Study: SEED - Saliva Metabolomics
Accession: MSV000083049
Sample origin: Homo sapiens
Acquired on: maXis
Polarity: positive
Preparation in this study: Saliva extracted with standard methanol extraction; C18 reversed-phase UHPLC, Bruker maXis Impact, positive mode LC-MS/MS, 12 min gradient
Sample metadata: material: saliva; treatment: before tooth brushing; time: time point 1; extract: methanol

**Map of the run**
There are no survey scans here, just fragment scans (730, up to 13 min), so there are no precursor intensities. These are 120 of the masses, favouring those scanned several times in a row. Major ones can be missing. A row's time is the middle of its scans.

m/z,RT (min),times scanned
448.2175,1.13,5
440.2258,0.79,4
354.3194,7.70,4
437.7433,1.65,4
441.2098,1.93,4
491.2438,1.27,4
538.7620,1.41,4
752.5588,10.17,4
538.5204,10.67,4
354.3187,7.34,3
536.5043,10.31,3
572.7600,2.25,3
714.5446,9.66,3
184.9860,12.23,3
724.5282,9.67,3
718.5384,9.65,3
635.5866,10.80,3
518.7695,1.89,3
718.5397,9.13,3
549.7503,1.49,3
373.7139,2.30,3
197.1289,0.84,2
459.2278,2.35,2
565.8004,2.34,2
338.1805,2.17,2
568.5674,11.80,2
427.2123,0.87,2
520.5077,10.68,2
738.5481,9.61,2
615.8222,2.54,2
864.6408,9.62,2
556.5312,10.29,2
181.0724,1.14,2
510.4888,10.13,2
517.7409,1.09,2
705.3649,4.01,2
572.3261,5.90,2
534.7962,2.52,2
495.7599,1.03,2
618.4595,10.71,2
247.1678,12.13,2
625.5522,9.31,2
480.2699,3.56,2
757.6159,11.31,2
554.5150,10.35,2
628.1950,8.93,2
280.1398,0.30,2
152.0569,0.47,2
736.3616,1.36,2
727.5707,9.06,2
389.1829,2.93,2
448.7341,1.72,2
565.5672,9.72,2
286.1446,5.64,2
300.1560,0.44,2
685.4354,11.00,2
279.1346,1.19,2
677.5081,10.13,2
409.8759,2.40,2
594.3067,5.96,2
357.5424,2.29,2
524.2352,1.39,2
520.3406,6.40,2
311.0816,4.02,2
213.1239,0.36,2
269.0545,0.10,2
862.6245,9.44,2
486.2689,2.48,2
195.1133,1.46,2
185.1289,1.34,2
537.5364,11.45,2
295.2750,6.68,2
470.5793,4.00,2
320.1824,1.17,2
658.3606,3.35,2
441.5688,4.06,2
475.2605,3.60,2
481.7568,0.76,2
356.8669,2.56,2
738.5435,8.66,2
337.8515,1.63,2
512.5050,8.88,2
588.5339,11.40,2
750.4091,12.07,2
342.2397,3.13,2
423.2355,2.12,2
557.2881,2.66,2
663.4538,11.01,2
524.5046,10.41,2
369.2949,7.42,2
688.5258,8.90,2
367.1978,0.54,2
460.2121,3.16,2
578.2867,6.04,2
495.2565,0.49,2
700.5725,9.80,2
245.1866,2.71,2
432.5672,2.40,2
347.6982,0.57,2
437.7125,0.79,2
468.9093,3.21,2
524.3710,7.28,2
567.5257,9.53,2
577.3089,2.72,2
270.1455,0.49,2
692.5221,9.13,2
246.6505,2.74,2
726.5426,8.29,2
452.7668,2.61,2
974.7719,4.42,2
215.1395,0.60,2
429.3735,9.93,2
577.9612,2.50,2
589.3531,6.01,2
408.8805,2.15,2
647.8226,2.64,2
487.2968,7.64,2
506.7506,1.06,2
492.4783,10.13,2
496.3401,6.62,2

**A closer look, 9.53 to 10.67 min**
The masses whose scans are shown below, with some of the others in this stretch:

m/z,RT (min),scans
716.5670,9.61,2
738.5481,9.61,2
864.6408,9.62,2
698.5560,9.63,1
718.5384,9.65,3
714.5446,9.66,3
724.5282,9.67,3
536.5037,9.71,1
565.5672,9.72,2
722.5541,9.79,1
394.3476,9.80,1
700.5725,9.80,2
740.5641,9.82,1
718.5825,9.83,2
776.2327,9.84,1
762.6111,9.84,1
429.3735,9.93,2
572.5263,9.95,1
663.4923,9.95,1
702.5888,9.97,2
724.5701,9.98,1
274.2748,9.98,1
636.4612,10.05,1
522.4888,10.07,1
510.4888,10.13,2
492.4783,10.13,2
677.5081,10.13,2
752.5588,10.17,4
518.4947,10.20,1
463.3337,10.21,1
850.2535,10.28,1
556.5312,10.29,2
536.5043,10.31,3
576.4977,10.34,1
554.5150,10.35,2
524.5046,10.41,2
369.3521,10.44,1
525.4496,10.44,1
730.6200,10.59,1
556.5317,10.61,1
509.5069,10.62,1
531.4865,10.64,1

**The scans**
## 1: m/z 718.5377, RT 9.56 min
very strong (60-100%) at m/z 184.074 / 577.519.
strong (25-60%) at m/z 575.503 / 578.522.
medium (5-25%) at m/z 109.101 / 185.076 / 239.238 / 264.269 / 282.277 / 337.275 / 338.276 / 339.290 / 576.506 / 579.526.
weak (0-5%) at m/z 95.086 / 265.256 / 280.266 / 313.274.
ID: Ion formula C39H77NO8P+; adduct and structure open. Likely class: Glycerophospholipids.
Peak assignments: 95.086: C7H11+ | 109.101: C8H13+ | 184.074: C5H15NO4P+ | 239.238: C16H31O+ | 264.269: C18H34N+ | 337.275: C21H37O3+ | 339.290: C21H39O3+ | 575.503: C37H67O4+ | 577.519: C37H69O4+

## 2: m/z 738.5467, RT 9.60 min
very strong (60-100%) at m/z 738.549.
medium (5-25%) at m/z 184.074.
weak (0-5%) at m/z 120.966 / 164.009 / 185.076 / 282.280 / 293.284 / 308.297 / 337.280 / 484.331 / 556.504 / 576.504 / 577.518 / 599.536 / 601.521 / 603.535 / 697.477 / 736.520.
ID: Lipid: PC O-34:5 (C42H76NO7P, [M+H]+).
Peak assignments: 184.074: C5H15NO4P+ | 282.280: C18H36NO+ | 293.284: C20H37O+ | 577.518: C37H69O4+ | 601.521: C39H69O4+ | 603.535: C39H71O4+ | 738.549: precursor

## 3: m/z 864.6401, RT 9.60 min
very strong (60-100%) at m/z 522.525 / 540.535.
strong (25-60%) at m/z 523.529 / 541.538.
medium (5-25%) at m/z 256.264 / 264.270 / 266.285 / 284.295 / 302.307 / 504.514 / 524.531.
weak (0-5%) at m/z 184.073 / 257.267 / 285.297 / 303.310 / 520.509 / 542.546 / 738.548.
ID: Tentatively the lipid Hex2Cer 34:0;O2 (C46H89NO13, [M+H]+).
Peak assignments: 256.264: C16H34NO+ | 266.285: C18H36N+ | 284.295: C18H38NO+ | 302.307: C18H40NO2+ | 504.514: C34H66NO+ | 522.525: C34H68NO2+ | 540.535: C34H70NO3+

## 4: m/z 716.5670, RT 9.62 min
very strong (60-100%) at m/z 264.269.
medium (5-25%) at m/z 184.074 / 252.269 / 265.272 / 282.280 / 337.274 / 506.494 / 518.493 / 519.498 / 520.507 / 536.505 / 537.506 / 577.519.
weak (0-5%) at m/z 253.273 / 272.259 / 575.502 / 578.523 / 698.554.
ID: Likely formula C40H77NO9 ([M+H]+, ion C40H78NO9+).
Peak assignments: 252.269: C17H34N+ | 264.269: C18H34N+ | 272.259: C16H34NO2+ | 282.280: C18H36NO+ | 337.274: C21H37O3+ | 506.494: C33H64NO2+ | 518.493: C34H64NO2+ | 520.507: C34H66NO2+ | 536.505: C34H66NO3+ | 575.502: C37H67O4+ | 577.519: C37H69O4+ | 698.554: C40H76NO8+ (H2O lost)

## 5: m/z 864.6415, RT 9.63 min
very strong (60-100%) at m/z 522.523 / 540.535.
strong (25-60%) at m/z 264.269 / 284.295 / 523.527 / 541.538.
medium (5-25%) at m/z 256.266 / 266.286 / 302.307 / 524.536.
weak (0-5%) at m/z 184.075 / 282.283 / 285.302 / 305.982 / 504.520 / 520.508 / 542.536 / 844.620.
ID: Tentatively the lipid Hex2Cer 34:0;O2 (C46H89NO13, [M+H]+).
Peak assignments: 264.269: C18H34N+ | 266.286: C18H36N+ | 284.295: C18H38NO+ | 302.307: C18H40NO2+ | 520.508: C34H66NO2+ | 522.523: C34H68NO2+ | 540.535: C34H70NO3+

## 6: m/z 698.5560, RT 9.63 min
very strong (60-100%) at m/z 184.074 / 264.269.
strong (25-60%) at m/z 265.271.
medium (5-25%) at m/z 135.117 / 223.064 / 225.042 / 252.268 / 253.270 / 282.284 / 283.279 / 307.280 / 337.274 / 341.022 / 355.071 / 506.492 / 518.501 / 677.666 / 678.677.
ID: Comes out with scan 4, and together they fit one molecule, C40H77NO9, as [M+H]+ there and [M+H-H2O]+ here. From this scan alone: Fragments are those of a hexosylceramide. Mass fits HexCer 18:1;O2/16:1, C40H75NO8, as [M+H]+.
Peak assignments: 135.117: C10H15+ | 252.268: C17H34N+ | 264.269: C18H34N+ | 337.274: C21H37O3+ | 506.492: C33H64NO2+

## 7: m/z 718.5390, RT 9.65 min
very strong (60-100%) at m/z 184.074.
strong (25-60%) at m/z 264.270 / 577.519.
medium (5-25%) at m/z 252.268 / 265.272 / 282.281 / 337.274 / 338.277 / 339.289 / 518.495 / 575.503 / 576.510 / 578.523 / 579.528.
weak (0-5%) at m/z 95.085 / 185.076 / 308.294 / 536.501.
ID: Ion formula C39H77NO8P+; adduct and structure open. Likely class: Glycerophospholipids. A better scan would help confirm this.
Peak assignments: 95.085: C7H11+ | 184.074: C5H15NO4P+ | 252.268: C17H34N+ | 264.270: C18H34N+ | 282.281: C18H36NO+ | 337.274: C21H37O3+ | 339.289: C21H39O3+ | 518.495: C34H64NO2+ | 536.501: C34H66NO3+ | 575.503: C37H67O4+ | 576.510: C33H71NO4P+ | 577.519: C37H69O4+

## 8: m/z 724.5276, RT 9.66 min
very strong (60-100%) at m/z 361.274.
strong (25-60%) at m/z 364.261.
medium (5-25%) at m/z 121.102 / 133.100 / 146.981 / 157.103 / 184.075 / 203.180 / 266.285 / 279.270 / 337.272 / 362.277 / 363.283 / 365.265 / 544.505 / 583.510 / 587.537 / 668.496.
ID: Ion formula C41H75NO7P+; adduct and structure open. Likely class: Glycerophospholipids.
Peak assignments: 121.102: C9H13+ | 133.100: C10H13+ | 184.075: C12H10NO+ | 203.180: C15H23+ | 266.285: C18H36N+ | 337.272: C21H37O3+ | 361.274: C23H37O3+ | 583.510: C39H67O3+ | 587.537: C39H71O3+

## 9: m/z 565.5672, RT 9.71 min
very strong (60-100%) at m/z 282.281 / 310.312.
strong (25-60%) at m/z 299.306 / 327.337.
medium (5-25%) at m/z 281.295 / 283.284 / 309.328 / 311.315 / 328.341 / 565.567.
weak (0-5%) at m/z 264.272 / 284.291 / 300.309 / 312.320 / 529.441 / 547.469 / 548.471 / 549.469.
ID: [M+H]+ of C36H72N2O2; probably N-[2-(hexadecanoylamino)ethyl]octadecanamide, CCCCCCCCCCCCCCCCCC(=O)NCCNC(=O)CCCCCCCCCCCCCCC or a near isomer.
Peak assignments: 281.295: C18H37N2+ | 282.281: C18H36NO+ | 299.306: C18H39N2O+ | 309.328: C20H41N2+ | 310.312: C20H40NO+ | 327.337: C20H43N2O+ | 565.567: precursor

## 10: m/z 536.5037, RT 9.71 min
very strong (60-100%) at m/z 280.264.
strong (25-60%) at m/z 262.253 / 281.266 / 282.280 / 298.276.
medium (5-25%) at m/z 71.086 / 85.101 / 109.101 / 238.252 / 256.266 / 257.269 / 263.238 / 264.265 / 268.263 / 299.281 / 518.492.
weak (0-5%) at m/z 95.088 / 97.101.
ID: Likely formula C34H65NO3 ([M+H]+, ion C34H66NO3+).
Peak assignments: 71.086: C5H11+ | 85.101: C6H13+ | 97.101: C7H13+ | 109.101: C8H13+ | 238.252: C16H32N+ | 262.253: C18H32N+ | 263.238: C18H31O+ | 268.263: C17H34NO+ | 280.264: C18H34NO+ | 282.280: C18H36NO+ | 298.276: C18H36NO2+ | 518.492: C34H64NO2+ (H2O lost)

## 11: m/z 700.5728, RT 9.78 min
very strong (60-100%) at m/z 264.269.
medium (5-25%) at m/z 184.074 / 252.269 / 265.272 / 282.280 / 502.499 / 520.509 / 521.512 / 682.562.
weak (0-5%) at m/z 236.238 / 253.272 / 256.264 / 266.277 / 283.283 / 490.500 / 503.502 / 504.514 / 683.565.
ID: Lipid: HexCer 18:1;O2/16:0 (C40H77NO8, [M+H]+).
Peak assignments: 252.269: C17H34N+ | 264.269: C18H34N+ | 282.280: C18H36NO+ | 502.499: C34H64NO+ | 520.509: C34H66NO2+ | 682.562: C40H76NO7+ (H2O lost)

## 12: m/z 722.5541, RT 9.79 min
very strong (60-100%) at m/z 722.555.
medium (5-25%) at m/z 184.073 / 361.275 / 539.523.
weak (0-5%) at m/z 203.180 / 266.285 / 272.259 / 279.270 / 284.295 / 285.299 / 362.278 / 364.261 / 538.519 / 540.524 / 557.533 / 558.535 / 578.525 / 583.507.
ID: Appears at about the same time as scan 11, and together they fit one molecule, C40H77NO8, as [M+H]+ there and [M+Na]+ here. From this scan alone: No annotation.

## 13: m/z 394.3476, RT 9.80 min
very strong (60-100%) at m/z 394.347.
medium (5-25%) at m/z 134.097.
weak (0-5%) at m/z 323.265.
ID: [M+H]+ of C28H43N; best candidate, uncertain: DODPA, CC(C)(C)CC(C)(C)c1ccc(Nc2ccc(C(C)(C)CC(C)(C)C)cc2)cc1. Likely class: Benzene and substituted derivatives.
Candidates for C28H43N [M+H]+, with the chance of each: DODPA, CC(C)(C)CC(C)(C)c1ccc(Nc2ccc(C(C)(C)CC(C)(C)C)cc2)cc1, p=0.53 | CCCCCC(C)(C)c1ccc(Nc2ccc(C(C)(C)CCCCC)cc2)cc1, p=0.08 | CCC(C)(C)C(C)(C)c1ccc(Nc2ccc(C(C)(C)C(C)(C)CC)cc2)cc1, p=0.06 | other, p=0.33
Peak assignments: 134.097: C9H12N+ | 394.347: precursor

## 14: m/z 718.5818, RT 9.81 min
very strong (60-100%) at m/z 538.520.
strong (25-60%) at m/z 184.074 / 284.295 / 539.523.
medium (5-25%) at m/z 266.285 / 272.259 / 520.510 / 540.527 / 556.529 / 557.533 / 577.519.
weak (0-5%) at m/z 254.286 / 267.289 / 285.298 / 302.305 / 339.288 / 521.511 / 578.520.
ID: Mass differences fit C6H10O5 to 556.529, C6H12O6 to 538.520.

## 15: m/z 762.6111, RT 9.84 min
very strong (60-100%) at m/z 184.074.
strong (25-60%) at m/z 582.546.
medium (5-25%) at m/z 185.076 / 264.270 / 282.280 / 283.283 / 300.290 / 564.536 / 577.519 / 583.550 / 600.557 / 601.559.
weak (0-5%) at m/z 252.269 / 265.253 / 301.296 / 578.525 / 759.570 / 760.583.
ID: Mass differences fit C6H10O5 to 600.557, C6H12O6 to 582.546.

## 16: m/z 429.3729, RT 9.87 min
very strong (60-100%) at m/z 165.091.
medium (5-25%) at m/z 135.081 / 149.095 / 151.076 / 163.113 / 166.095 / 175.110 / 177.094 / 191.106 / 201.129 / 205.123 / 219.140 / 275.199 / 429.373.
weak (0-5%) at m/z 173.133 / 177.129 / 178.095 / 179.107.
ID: Likely formula C29H48O2 ([M+H]+, ion C29H49O2+). Likely class: Prenol lipids.
Peak assignments: 135.081: C9H11O+ | 149.095: C10H13O+ | 151.076: C9H11O2+ | 163.113: C11H15O+ | 165.091: C10H13O2+ | 191.106: C12H15O2+ | 201.129: C14H17O+ | 205.123: C13H17O2+ | 275.199: C18H27O2+ | 429.373: precursor

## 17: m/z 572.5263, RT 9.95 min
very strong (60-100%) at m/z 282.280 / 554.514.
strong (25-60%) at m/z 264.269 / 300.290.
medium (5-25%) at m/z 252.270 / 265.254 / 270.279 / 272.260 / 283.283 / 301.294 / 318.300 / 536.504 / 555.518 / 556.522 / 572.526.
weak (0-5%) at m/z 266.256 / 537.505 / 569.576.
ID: Likely formula C34H69NO5 ([M+H]+, ion C34H70NO5+).
Peak assignments: 252.270: C17H34N+ | 264.269: C18H34N+ | 265.254: C18H33O+ | 270.279: C17H36NO+ | 272.260: C16H34NO2+ | 282.280: C18H36NO+ | 300.290: C18H38NO2+ | 318.300: C18H40NO3+ | 536.504: C34H66NO3+ (2 H2O lost) | 554.514: C34H68NO4+ (H2O lost) | 572.526: precursor

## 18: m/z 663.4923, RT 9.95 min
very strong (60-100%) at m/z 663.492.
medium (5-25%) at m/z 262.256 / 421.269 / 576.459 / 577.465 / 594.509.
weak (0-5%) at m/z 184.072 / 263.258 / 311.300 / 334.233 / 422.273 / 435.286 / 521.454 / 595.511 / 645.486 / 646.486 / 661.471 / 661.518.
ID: Tentatively Topostin D (D640), CCCCCCCCCCCCCC(CC(=O)NCC(=O)NC(CO)C(=O)O)OC(=O)CCCCCCCCCCCC(C)C or a related isomer (C36H68N2O7, [M+Na]+). Likely class: Carboxylic acids and derivatives.
Peak assignments: 334.233: C18H33NNaO3+ | 421.269: C21H38N2NaO5+ | 435.286: C22H40N2NaO5+ | 594.509: C36H68NO5+ (NNaO2 lost) | 646.486: C36H67N2NaO6+• | 663.492: precursor

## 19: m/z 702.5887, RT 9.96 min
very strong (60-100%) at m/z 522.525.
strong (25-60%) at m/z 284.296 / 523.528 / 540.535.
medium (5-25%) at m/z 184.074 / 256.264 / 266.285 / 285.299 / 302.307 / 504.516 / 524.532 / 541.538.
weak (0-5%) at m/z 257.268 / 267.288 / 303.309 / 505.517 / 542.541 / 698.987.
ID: Tentatively the lipid HexCer 34:0;O2 (C40H79NO8, [M+H]+).
Peak assignments: 256.264: C16H34NO+ | 266.285: C18H36N+ | 284.296: C18H38NO+ | 302.307: C18H40NO2+ | 504.516: C34H66NO+ | 522.525: C34H68NO2+ | 540.535: C34H70NO3+

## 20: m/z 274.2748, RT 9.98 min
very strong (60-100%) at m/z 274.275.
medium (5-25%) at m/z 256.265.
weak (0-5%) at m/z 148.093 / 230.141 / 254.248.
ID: Likely formula C16H35NO2 ([M+H]+, ion C16H36NO2+).
Peak assignments: 256.265: C16H34NO+ (H2O lost) | 274.275: precursor

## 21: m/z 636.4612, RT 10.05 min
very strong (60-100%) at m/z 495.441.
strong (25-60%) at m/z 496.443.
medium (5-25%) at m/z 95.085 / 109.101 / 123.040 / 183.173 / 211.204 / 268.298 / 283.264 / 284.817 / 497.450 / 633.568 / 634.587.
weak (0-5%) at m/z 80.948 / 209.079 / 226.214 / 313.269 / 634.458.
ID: PE 28:0, C33H66NO8P, [M+H]+; phosphatidylethanolamine by its class-specific fragments.
Peak assignments: 95.085: C7H11+ | 109.101: C8H13+ | 183.173: C12H23O+ | 283.264: C18H35O2+ | 495.441: C31H59O4+

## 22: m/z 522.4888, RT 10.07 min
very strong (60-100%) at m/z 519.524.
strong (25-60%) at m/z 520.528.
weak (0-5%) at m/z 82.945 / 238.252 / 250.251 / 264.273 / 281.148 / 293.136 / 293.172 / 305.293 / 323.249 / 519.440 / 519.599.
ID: Ion formula probably C33H64NO3+. Some main peaks are unassigned, so the spectrum may be mixed.

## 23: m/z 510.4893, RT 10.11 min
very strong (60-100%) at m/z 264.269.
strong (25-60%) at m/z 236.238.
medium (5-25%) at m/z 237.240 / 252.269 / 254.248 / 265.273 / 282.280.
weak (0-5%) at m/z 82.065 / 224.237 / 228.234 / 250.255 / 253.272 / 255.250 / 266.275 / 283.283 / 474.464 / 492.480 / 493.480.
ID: Fragments are those of a ceramide. Mass fits Cer 32:1;O2, C32H63NO3, as [M+H]+.
Peak assignments: 224.237: C15H30N+ | 236.238: C16H30N+ | 252.269: C17H34N+ | 254.248: C16H32NO+ | 264.269: C18H34N+ | 282.280: C18H36NO+

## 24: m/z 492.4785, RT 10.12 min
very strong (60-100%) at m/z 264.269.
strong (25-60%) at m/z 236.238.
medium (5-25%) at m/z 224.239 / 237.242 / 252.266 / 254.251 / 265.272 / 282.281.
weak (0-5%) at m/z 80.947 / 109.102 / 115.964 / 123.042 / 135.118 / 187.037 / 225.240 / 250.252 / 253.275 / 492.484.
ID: Elutes with scan 23, and together they fit one molecule, C32H63NO3, as [M+H]+ there and [M+H-H2O]+ here. Lipid: Cer 32:1;O2 (C32H63NO3, [M+H-H2O]+). Only the total of carbons and double bonds is known.
Peak assignments: 236.238: C16H30N+ | 264.269: C18H34N+

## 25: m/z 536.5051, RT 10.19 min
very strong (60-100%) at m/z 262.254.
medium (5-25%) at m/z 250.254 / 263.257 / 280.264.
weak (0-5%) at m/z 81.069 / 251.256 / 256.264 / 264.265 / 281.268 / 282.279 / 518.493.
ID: Tentatively the lipid Cer 34:2;O2 (C34H65NO3, [M+H]+).
Peak assignments: 250.254: C17H32N+ | 262.254: C18H32N+ | 280.264: C18H34NO+

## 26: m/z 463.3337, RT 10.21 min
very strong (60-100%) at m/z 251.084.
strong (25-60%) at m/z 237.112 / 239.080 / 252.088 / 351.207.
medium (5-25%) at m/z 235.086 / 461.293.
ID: Tentatively 1,4-bis(octylamino)anthracene-9,10-dione, CCCCCCCCNc1ccc(NCCCCCCCC)c2c1C(=O)c1ccccc1C2=O or a related isomer (C30H42N2O2, [M+H]+). Likely class: Anthracenes.
Peak assignments: 235.086: C15H11N2O+ | 251.084: C20H11+ | 351.207: C22H27N2O2+

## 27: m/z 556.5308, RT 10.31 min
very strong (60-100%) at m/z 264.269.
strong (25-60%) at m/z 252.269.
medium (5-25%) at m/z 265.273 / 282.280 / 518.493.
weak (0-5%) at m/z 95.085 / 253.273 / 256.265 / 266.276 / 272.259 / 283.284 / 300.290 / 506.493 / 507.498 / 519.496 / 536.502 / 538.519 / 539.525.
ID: Tentatively the lipid Cer 34:0;O3 (C34H69NO4, [M+H]+).
Peak assignments: 252.269: C17H34N+ | 264.269: C18H34N+ | 282.280: C18H36NO+ | 538.519: C34H68NO3+ (H2O lost)

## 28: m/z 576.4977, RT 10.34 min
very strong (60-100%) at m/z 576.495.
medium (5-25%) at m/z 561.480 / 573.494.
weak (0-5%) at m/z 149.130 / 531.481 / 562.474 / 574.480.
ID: Ion formula C34H67NNaO4+; adduct and structure open. Another ion of the same compound would help confirm this.

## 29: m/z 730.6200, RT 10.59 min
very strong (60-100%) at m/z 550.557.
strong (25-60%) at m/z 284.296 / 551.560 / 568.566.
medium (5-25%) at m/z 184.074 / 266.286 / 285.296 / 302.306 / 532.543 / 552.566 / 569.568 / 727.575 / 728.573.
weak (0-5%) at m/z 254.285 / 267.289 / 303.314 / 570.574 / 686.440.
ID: Likely the lipid HexCer 36:0;O2 (C42H83NO8, [M+H]+).
Peak assignments: 266.286: C18H36N+ | 284.296: C18H38NO+ | 302.306: C18H40NO2+ | 532.543: C36H70NO+ | 550.557: C36H72NO2+ | 568.566: C36H74NO3+ | 569.568: C40H73O+

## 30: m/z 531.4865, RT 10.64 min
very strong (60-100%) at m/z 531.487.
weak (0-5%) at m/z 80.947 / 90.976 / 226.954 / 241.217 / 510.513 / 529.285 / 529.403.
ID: Ion formula C32H64N2NaO2+; adduct and structure open. Another ion of the same compound would help confirm this.

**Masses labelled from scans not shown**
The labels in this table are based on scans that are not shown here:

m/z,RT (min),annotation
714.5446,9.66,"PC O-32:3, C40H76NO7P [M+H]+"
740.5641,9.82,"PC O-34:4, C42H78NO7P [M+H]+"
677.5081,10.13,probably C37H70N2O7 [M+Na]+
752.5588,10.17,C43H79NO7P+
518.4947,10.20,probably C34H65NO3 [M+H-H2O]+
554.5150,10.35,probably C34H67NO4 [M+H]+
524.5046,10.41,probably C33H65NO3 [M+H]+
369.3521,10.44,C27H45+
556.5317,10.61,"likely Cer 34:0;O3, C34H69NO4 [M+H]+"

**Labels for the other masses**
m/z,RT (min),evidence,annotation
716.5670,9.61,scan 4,probably C40H77NO9 [M+H]+
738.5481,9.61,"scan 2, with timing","PC O-34:5, C42H76NO7P [M+H]+, though it may just be [M+Na]+ of the molecule that gives 716.5670 (C40H77NO9)"
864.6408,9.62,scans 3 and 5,"tentatively Hex2Cer 34:0;O2, C46H89NO13 [M+H]+"
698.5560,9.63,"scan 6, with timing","HexCer 18:1;O2/16:1, C40H75NO8 [M+H]+, though it may just be [M+H-H2O]+ of the molecule that gives 716.5670 (C40H77NO9)"
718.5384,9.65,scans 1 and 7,C39H77NO8P+
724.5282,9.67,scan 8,C41H75NO7P+
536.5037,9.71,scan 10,probably C34H65NO3 [M+H]+
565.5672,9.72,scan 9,"likely N-[2-(hexadecanoylamino)ethyl]octadecanamide or an isomer, C36H72N2O2 [M+H]+, usually a lab contaminant"
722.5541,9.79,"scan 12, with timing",probably [M+Na]+ of the molecule that gives 700.5725 (HexCer 18:1;O2/16:0)
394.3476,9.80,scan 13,"tentatively DODPA, C28H43N [M+H]+, usually a lab contaminant"
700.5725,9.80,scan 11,"HexCer 18:1;O2/16:0, C40H77NO8 [M+H]+"
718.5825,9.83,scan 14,unlabelled
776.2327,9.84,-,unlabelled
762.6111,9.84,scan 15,unlabelled
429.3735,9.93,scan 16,probably C29H48O2 [M+H]+
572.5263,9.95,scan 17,probably C34H69NO5 [M+H]+
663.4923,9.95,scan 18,"tentatively Topostin D (D640) or an isomer, C36H68N2O7 [M+Na]+"
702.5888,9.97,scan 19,"tentatively HexCer 34:0;O2, C40H79NO8 [M+H]+"
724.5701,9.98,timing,probably [M+Na]+ of the molecule that gives 702.5888 (tentatively HexCer 34:0;O2)
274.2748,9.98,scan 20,probably C16H35NO2 [M+H]+
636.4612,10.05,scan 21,"PE 28:0, C33H66NO8P [M+H]+"
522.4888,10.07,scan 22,tentatively C33H64NO3+ (the spectrum may be mixed)
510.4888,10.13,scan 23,"Cer 32:1;O2, C32H63NO3 [M+H]+"
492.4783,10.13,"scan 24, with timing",probably [M+H-H2O]+ of the molecule that gives 510.4888 (Cer 32:1;O2)
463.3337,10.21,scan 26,"tentatively 1,4-bis(octylamino)anthracene-9,10-dione or an isomer, C30H42N2O2 [M+H]+, usually a lab contaminant"
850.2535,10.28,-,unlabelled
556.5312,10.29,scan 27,"tentatively Cer 34:0;O3, C34H69NO4 [M+H]+"
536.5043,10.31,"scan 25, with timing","tentatively Cer 34:2;O2, C34H65NO3 [M+H]+, though it may just be [M+H-H2O]+ of the molecule that gives 554.5150 (C34H67NO4)"
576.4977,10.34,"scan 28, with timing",probably [M+Na]+ of the molecule that gives 554.5150 (C34H67NO4)
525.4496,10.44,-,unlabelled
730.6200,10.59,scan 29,"likely HexCer 36:0;O2, C42H83NO8 [M+H]+"
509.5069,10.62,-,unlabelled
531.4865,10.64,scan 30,probably C32H64N2NaO2+

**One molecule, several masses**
- At 9.80 min, 2 masses probably come from one molecule, HexCer 18:1;O2/16:0 (C40H77NO8): 700.5725 [M+H]+ and 722.5541 [M+Na]+.
- At 9.97 min, 2 masses probably come from one molecule, tentatively HexCer 34:0;O2 (C40H79NO8): 702.5888 [M+H]+ and 724.5701 [M+Na]+.
- At 10.13 min, 2 masses probably come from one molecule, Cer 32:1;O2 (C32H63NO3): 510.4888 [M+H]+ and 492.4783 [M+H-H2O]+.
- At 10.35 min, 2 masses probably come from one molecule, C34H67NO4: 554.5150 [M+H]+ and 576.4977 [M+Na]+.